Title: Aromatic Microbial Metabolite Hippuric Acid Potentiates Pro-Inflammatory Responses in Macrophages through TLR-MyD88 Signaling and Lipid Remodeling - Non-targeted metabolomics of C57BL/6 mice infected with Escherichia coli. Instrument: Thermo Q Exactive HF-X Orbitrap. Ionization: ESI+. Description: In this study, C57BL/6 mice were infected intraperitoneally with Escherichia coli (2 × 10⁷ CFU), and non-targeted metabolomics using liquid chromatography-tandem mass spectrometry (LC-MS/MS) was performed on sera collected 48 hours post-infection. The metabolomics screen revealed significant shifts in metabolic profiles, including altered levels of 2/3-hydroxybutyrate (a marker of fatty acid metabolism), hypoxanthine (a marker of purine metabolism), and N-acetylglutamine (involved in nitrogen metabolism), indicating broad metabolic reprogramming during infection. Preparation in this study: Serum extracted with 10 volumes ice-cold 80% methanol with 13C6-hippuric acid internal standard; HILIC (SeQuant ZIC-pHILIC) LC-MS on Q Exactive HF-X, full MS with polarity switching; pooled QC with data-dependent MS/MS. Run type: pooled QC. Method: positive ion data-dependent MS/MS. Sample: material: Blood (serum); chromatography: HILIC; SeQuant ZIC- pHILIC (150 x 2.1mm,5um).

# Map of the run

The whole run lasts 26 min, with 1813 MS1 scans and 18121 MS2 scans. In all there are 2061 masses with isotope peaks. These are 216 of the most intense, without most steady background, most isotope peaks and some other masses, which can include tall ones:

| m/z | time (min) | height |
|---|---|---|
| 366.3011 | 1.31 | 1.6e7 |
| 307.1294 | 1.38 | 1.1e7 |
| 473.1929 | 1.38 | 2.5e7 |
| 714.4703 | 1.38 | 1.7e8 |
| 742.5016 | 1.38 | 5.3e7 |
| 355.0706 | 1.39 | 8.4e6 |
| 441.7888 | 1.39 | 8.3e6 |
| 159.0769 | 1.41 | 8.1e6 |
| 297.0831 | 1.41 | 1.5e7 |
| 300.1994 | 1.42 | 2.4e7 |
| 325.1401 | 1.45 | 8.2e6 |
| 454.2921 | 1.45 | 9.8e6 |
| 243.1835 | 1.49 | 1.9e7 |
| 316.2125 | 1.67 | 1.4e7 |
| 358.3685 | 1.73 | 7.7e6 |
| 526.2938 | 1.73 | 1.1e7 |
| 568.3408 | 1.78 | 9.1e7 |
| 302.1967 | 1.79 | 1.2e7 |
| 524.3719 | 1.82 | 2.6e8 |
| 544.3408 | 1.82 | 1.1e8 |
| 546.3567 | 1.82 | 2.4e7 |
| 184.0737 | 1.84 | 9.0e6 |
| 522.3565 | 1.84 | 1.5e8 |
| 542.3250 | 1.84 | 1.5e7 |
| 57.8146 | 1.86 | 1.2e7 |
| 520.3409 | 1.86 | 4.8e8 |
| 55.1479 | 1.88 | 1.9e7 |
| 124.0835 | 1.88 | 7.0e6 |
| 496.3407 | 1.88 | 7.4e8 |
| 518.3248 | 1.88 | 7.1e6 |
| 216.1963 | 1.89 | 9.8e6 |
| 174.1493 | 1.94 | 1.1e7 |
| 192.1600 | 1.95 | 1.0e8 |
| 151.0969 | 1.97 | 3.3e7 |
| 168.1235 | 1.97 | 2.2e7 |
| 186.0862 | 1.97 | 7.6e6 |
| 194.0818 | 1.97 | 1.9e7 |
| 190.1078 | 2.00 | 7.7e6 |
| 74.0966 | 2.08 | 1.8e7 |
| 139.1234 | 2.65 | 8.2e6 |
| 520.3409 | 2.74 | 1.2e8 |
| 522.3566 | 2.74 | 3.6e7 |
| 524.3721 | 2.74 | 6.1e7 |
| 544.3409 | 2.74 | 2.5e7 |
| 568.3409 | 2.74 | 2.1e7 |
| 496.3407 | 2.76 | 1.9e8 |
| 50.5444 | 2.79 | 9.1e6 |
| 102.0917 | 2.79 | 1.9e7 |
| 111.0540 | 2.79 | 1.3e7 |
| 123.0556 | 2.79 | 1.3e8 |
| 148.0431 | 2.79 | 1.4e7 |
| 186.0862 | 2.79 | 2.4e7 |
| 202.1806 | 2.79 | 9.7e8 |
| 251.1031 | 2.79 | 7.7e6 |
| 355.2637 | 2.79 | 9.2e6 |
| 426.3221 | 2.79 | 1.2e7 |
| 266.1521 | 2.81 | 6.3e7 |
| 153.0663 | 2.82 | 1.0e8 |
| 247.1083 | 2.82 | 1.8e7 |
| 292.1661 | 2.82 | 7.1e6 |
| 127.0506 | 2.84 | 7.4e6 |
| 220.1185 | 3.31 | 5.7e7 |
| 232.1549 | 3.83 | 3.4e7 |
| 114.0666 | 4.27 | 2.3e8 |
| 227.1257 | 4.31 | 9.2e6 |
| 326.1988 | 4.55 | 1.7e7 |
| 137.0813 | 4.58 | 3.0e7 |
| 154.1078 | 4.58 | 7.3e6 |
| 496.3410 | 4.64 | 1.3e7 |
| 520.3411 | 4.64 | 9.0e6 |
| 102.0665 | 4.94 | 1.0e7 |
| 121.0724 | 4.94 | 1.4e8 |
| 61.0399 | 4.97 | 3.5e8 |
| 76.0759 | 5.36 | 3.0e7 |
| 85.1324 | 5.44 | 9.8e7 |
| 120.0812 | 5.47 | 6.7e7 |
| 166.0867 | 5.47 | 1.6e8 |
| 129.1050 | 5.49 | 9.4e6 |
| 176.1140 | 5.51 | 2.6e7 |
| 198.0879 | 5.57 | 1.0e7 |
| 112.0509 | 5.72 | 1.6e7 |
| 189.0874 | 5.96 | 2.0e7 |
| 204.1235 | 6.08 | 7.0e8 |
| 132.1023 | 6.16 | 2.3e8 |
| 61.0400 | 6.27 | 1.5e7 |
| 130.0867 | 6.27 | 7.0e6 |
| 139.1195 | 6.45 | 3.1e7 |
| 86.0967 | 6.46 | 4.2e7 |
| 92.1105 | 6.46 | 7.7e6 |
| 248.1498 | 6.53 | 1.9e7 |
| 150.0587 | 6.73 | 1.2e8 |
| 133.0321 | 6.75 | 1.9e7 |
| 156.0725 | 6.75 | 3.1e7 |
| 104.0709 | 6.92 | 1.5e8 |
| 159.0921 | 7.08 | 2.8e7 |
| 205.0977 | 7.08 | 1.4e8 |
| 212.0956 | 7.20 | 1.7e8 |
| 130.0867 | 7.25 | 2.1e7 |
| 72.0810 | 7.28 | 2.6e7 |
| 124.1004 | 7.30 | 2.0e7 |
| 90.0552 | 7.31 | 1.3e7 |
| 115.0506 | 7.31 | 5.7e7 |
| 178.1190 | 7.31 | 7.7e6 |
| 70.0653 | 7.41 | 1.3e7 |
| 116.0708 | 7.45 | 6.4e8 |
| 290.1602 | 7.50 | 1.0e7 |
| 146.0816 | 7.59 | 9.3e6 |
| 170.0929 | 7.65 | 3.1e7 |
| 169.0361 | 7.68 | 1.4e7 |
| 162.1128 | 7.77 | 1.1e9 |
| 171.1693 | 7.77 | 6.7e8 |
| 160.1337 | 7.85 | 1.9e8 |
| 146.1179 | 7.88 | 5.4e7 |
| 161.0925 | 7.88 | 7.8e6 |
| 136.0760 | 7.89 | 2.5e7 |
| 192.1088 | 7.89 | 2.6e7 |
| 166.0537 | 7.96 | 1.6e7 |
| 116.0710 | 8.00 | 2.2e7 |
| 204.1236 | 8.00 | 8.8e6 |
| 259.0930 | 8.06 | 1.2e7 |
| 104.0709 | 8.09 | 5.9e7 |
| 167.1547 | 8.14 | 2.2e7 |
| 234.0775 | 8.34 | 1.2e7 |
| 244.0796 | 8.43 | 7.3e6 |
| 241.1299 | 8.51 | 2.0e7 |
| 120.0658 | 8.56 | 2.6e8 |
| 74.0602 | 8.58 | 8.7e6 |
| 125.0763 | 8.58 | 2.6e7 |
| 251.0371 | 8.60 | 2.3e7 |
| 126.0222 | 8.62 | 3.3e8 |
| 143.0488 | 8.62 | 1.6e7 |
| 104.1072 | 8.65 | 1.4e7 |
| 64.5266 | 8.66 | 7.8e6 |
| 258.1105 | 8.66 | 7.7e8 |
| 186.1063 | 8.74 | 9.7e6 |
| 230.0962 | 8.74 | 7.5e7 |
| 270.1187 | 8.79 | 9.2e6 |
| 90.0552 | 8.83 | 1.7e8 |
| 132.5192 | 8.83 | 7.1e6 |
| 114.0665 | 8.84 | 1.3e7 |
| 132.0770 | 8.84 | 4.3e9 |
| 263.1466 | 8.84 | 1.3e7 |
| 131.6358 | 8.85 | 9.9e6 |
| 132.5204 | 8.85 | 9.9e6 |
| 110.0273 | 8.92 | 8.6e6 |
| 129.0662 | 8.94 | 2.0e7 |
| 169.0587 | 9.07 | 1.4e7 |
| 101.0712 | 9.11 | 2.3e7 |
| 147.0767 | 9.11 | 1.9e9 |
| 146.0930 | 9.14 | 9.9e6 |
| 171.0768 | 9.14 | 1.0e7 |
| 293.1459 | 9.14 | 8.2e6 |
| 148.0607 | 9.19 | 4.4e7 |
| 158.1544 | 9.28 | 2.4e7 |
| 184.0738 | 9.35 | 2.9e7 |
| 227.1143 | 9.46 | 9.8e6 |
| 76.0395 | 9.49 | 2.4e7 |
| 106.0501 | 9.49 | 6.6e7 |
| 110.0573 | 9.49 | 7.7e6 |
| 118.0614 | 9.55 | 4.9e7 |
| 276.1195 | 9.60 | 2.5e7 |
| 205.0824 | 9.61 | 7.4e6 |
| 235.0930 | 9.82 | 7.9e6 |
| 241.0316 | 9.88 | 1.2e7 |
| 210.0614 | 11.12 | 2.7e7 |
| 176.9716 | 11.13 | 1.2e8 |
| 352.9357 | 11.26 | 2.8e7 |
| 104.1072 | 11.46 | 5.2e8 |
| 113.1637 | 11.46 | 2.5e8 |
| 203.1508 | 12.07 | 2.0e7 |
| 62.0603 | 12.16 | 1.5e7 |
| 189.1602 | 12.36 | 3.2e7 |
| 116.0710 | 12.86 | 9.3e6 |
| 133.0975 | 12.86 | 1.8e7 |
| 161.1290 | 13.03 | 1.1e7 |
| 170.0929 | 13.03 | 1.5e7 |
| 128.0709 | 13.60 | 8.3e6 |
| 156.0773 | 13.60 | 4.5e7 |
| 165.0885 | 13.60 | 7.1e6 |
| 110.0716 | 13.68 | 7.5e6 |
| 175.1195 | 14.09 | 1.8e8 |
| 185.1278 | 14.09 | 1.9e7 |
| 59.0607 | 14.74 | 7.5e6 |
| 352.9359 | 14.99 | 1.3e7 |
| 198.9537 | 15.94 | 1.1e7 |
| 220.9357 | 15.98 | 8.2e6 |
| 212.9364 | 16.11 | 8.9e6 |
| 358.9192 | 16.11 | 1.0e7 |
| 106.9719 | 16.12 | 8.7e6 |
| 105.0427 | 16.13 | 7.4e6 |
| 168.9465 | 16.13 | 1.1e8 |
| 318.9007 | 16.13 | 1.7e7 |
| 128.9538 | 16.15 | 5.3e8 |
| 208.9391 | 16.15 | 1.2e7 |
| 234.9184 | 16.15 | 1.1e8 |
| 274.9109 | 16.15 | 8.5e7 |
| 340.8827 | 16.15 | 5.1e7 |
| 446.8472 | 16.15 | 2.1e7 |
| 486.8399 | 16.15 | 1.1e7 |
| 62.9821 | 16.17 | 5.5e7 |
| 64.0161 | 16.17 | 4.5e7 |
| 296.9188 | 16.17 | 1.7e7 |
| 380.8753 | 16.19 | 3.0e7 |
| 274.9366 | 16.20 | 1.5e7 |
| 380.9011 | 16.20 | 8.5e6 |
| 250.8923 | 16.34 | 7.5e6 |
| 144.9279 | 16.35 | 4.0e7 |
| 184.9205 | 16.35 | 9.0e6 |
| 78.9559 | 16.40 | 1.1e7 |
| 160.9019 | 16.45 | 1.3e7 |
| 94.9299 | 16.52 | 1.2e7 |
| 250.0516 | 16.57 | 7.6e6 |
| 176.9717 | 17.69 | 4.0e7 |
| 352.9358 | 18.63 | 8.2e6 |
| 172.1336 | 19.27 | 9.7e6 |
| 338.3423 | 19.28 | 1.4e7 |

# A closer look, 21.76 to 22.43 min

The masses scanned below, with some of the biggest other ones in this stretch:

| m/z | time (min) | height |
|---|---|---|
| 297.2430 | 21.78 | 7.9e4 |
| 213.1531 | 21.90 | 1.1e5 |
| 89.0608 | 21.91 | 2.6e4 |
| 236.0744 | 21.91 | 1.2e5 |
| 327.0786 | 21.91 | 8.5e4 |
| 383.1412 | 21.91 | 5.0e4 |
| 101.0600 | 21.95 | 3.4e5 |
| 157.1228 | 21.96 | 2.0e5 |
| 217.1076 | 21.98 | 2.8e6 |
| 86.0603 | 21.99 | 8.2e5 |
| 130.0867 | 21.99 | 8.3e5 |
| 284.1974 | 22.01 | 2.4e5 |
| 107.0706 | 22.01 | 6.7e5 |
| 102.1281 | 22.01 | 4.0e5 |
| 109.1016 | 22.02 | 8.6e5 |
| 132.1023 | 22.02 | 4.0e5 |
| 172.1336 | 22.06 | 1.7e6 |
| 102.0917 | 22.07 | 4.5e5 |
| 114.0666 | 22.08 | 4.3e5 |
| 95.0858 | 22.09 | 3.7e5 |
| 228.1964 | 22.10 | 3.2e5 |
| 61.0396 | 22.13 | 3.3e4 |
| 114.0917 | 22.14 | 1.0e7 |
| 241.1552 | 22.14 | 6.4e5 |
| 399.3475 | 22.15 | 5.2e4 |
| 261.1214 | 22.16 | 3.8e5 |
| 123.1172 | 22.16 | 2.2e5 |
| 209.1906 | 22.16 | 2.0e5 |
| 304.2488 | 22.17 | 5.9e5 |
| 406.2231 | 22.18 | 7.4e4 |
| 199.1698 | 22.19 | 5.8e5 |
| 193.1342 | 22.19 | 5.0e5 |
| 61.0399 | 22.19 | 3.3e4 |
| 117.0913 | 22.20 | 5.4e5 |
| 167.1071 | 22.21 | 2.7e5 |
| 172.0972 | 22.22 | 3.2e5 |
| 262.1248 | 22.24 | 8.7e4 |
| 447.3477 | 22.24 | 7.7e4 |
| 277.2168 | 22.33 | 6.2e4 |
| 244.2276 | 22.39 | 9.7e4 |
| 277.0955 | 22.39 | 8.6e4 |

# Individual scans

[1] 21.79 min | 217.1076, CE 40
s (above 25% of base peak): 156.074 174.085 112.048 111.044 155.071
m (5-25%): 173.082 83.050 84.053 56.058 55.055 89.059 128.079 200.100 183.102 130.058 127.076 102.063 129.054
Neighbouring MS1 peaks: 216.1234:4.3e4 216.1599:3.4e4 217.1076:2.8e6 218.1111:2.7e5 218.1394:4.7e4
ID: The ion is C10H17O5+. This ion alone may not settle the call. Much of the strong signal is not assigned to this ion.

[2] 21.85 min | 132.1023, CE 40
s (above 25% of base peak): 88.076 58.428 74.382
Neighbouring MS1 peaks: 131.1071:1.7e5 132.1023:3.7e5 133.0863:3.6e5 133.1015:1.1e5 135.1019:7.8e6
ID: The ion is C6H14NO2+. A better scan would help confirm this. Much of the strong signal is not assigned to this ion.

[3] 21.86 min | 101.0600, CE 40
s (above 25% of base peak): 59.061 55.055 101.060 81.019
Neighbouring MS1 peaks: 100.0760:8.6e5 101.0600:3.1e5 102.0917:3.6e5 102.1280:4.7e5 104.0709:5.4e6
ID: Likely formula C5H8O2 ([M+H]+, ion C5H9O2+).

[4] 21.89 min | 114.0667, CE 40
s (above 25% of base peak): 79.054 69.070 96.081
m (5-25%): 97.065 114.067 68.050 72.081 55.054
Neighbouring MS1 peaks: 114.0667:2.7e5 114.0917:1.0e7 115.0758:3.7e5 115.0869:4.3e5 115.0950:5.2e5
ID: The ion is C4H8N3O+. The spectrum may be mixed.

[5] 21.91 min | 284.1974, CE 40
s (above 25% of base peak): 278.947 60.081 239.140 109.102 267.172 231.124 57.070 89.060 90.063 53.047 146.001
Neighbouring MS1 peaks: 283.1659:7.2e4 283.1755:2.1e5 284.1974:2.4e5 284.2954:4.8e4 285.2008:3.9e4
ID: Assigned ions: 239.140 C12H19N2O3+, 109.102 C8H13+, 60.081 C3H10N+, 57.070 C4H9+. Tentative composition C14H26N3O3+.

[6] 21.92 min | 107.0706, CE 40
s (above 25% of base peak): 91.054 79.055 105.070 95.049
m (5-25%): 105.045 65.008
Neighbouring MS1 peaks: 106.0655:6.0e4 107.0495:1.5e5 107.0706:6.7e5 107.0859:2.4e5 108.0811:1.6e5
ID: The ion is C4H11O3+. A better scan would help confirm this.

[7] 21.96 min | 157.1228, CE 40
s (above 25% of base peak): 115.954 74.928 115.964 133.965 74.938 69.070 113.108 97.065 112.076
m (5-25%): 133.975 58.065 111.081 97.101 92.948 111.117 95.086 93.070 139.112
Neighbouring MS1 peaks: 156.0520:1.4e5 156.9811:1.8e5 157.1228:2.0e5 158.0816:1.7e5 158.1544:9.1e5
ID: Assigned product ions: 97.065 C6H9O+, 69.070 C5H9+. Likely formula C9H16O2 ([M+H]+, ion C9H17O2+). Much of the strong signal is not assigned to this ion. The spectrum may be mixed.

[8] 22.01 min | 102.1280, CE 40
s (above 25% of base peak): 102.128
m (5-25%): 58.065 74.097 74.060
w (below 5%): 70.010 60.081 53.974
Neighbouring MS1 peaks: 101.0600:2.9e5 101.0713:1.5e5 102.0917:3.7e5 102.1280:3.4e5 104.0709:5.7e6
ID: Fragment formulas: 74.097 C4H12N+, 60.081 C3H10N+, 58.065 C3H8N+. [M+H]+ of C6H15N; a weak lead is Triethylamine, CCN(CC)CC or something close to it. Class: Organonitrogen compounds. The spectrum may be mixed.
Chance of each structure for C6H15N [M+H]+: Triethylamine, CCN(CC)CC 0.46 | other 0.54

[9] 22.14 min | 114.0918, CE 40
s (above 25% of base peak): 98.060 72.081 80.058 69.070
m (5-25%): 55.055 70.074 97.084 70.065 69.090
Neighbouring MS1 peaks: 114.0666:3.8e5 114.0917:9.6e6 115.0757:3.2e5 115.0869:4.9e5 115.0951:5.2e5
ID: Peaks explained: 98.060 C5H8NO+, 72.081 C4H10N+, 69.070 C5H9+, 55.055 C4H7+. Likely formula C6H11NO ([M+H]+, ion C6H12NO+).
Chance of each structure: Caprolactam, OC1=NCCCCC1 as [M+H]+ 0.29 | beta-Homovaline, CC(C)C(N)CC(=O)O as [M+H-H2O]+ 0.07 | other 0.64

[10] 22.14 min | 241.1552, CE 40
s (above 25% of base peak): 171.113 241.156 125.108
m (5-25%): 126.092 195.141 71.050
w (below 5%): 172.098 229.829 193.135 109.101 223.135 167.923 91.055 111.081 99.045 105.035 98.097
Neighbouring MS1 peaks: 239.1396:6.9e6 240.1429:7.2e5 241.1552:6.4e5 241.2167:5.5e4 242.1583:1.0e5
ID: Fragments: 171.113 C8H15N2O2+, 125.108 C7H13N2+. The ion is C12H21N2O3+.

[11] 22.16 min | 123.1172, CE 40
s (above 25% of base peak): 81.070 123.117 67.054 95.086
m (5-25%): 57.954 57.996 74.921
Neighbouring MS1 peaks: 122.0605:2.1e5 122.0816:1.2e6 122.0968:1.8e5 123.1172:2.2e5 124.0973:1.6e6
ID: Assigned product ions: 81.070 C6H9+, 67.054 C5H7+. The ion is C9H15+.

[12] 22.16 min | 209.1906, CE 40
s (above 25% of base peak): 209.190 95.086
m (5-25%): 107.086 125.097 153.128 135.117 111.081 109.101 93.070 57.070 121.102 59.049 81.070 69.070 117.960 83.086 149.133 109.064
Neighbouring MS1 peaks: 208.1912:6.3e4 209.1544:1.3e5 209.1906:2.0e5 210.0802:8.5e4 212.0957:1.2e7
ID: Assigned product ions: 107.086 C8H11+, 95.086 C7H11+. The ion is C14H25O+.

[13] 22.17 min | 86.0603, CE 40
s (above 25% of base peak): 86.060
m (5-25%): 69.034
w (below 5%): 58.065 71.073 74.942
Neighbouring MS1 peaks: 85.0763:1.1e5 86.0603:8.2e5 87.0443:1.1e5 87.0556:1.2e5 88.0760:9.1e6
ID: Fragment formulas: 69.034 C4H5O+, 58.065 C3H8N+. The ion is C4H8NO+. Possibly formed in the source.

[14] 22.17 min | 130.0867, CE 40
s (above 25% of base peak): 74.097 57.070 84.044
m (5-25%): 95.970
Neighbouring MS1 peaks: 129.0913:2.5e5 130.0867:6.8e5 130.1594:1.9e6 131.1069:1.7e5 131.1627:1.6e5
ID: Fragment formulas: 84.044 C4H6NO+, 74.097 C4H12N+, 57.070 C4H9+. Likely formula C6H11NO2 ([M+H]+, ion C6H12NO2+).
Chance of each structure for C6H11NO2 [M+H]+: Pipecolic acid, O=C(O)C1CCCCN1 0.38 | N-(2-methylpropyl)-2-oxoacetamide, CC(C)CNC(=O)C=O 0.04 | other 0.58

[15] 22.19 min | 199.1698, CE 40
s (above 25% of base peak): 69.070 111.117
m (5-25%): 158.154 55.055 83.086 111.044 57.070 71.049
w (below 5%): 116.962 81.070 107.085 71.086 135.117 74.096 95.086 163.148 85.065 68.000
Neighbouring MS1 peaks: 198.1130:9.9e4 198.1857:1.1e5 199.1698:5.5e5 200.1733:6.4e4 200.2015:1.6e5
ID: Fragment formulas: 111.117 C8H15+, 69.070 C5H9+, 55.055 C4H7+. The ion is C12H23O2+.

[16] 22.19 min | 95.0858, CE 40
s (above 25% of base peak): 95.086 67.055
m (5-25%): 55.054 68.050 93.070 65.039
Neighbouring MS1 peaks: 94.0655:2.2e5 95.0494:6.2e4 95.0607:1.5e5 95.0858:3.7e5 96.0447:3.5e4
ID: Assigned product ions: 67.055 C5H7+, 65.039 C5H5+, 55.054 C4H7+. The ion is C7H11+.

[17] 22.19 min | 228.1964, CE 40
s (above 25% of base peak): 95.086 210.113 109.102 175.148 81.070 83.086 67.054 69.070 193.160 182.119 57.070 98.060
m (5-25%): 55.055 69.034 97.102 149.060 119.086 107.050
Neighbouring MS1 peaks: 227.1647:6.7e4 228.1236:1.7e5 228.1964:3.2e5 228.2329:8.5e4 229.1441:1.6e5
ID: Assigned product ions: 175.148 C13H19+, 109.102 C8H13+, 95.086 C7H11+, 83.086 C6H11+, 81.070 C6H9+, 67.054 C5H7+. The ion is C13H26NO2+.

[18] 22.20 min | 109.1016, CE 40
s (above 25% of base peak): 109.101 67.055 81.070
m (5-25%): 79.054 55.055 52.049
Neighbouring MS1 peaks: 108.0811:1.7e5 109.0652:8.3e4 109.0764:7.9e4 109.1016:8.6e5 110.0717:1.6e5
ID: Assigned ions: 81.070 C6H9+, 67.055 C5H7+. The ion is C8H13+.

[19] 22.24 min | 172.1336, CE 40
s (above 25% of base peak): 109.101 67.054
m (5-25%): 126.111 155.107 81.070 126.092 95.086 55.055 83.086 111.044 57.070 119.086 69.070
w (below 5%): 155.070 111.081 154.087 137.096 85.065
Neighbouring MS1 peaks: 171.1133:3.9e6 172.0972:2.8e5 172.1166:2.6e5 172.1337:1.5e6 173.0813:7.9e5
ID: Assigned product ions: 109.101 C8H13+, 67.054 C5H7+. The ion is C9H18NO2+.

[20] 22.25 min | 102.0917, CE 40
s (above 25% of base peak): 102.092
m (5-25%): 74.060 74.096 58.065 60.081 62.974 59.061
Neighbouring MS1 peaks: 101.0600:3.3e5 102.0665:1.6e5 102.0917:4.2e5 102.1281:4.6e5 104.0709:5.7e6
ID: Assigned ions: 74.096 C4H12N+, 74.060 C3H8NO+, 60.081 C3H10N+, 58.065 C3H8N+. The ion is C5H12NO+.

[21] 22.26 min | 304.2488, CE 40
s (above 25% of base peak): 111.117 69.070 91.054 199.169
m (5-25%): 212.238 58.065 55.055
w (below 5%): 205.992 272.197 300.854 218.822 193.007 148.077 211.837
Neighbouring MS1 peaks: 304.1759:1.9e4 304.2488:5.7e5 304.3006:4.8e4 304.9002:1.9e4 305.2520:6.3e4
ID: Fragments: 111.117 C8H15+, 69.070 C5H9+. The ion is C16H34NO4+.

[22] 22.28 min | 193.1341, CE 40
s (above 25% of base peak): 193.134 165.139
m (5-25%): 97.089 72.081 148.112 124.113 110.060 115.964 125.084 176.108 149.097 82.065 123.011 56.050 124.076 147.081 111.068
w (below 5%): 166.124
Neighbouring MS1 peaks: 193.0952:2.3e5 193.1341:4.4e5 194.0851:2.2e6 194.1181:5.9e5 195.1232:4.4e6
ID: Assigned ions: 165.139 C10H17N2+, 148.112 C10H14N+, 124.113 C8H14N+, 72.081 C4H10N+. The ion is C11H17N2O+.

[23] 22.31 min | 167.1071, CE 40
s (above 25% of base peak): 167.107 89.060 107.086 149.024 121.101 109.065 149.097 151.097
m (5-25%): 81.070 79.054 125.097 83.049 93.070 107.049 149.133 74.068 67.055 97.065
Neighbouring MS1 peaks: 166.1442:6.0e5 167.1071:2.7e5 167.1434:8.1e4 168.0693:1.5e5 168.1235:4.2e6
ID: Fragment formulas: 149.097 C10H13O+, 121.101 C9H13+, 109.065 C7H9O+, 107.086 C8H11+. Likely formula C10H14O2 ([M+H]+, ion C10H15O2+).

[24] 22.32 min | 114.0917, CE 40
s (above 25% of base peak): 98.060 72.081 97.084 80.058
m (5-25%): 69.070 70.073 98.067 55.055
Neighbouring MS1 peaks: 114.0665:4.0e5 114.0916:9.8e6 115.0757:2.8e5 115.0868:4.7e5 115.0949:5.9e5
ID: Fragment formulas: 98.060 C5H8NO+, 72.081 C4H10N+, 69.070 C5H9+, 55.055 C4H7+. Likely formula C6H11NO ([M+H]+, ion C6H12NO+).
Chance of each structure: Caprolactam, OC1=NCCCCC1 as [M+H]+ 0.29 | beta-Homovaline, CC(C)C(N)CC(=O)O as [M+H-H2O]+ 0.07 | other 0.64

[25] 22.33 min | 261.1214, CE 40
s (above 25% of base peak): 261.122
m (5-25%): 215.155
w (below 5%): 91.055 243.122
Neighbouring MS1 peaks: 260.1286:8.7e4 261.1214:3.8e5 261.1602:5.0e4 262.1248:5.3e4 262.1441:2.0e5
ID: Tentative composition C12H18N2NaO3+.

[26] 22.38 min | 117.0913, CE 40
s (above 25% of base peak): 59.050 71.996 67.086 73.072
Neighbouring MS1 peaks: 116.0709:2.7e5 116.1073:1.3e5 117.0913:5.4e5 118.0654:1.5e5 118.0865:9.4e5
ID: The ion is C6H13O2+. Possibly formed in the source.

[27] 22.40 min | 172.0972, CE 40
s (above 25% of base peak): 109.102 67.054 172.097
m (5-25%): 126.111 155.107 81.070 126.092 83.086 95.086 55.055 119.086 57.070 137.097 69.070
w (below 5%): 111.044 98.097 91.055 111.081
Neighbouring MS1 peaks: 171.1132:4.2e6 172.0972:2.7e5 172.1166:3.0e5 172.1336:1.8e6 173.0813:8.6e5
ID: The ion is C8H14NO3+. The spectrum may be mixed.

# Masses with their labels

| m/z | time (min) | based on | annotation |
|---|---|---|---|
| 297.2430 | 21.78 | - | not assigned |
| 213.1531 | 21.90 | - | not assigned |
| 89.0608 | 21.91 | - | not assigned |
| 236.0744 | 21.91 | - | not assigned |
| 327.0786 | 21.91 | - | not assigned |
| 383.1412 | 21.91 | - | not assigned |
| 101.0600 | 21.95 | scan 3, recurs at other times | probably C5H8O2 [M+H]+ (perhaps background, or a peak's tail) |
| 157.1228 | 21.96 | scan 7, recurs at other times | probably C9H16O2 [M+H]+ (the spectrum may be mixed) (perhaps background, or a peak's tail) |
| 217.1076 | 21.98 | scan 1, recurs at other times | probably C10H17O5+ (the spectrum may be mixed) (perhaps background, or a peak's tail) |
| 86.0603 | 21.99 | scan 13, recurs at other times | C4H8NO+ (perhaps background, or a peak's tail) |
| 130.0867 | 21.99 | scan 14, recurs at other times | probably C6H11NO2 [M+H]+ (perhaps background, or a peak's tail) |
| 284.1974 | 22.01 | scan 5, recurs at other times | tentatively C14H26N3O3+ (perhaps background, or a peak's tail) |
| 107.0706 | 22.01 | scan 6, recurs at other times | probably C4H11O3+ (perhaps background, or a peak's tail) |
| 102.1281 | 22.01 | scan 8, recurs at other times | tentatively Triethylamine or an isomer, C6H15N [M+H]+ (the spectrum may be mixed), usually a lab contaminant (perhaps background, or a peak's tail) |
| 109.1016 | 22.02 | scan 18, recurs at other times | C8H13+ (perhaps background, or a peak's tail) |
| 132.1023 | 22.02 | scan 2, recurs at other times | probably C6H14NO2+ (the spectrum may be mixed) (perhaps background, or a peak's tail) |
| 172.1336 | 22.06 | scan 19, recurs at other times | C9H18NO2+ (perhaps background, or a peak's tail) |
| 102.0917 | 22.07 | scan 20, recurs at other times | C5H12NO+ (perhaps background, or a peak's tail) |
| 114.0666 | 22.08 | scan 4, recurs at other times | probably C4H8N3O+ (the spectrum may be mixed) (perhaps background, or a peak's tail) |
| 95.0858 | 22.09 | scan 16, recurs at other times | C7H11+ (perhaps background, or a peak's tail) |
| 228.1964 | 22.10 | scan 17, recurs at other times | C13H26NO2+ (perhaps background, or a peak's tail) |
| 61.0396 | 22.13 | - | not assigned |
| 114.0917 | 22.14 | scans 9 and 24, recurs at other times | probably C6H11NO [M+H]+ (perhaps background, or a peak's tail) |
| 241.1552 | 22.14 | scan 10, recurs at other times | C12H21N2O3+ (perhaps background, or a peak's tail) |
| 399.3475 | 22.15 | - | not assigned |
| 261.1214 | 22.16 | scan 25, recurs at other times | tentatively C12H18N2NaO3+ (perhaps background, or a peak's tail) |
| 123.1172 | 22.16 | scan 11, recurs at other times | C9H15+ (perhaps background, or a peak's tail) |
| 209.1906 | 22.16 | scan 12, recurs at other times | C14H25O+ (perhaps background, or a peak's tail) |
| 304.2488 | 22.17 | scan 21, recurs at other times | C16H34NO4+ (perhaps background, or a peak's tail) |
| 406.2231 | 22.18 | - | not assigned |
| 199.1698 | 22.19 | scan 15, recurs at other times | C12H23O2+ (perhaps background, or a peak's tail) |
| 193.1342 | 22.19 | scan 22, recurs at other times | C11H17N2O+ (perhaps background, or a peak's tail) |
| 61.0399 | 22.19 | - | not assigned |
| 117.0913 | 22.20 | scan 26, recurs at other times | probably C6H13O2+ (perhaps background, or a peak's tail) |
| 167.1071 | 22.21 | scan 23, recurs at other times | probably C10H14O2 [M+H]+ (perhaps background, or a peak's tail) |
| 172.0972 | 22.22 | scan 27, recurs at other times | probably C8H14NO3+ (the spectrum may be mixed) (perhaps background, or a peak's tail) |
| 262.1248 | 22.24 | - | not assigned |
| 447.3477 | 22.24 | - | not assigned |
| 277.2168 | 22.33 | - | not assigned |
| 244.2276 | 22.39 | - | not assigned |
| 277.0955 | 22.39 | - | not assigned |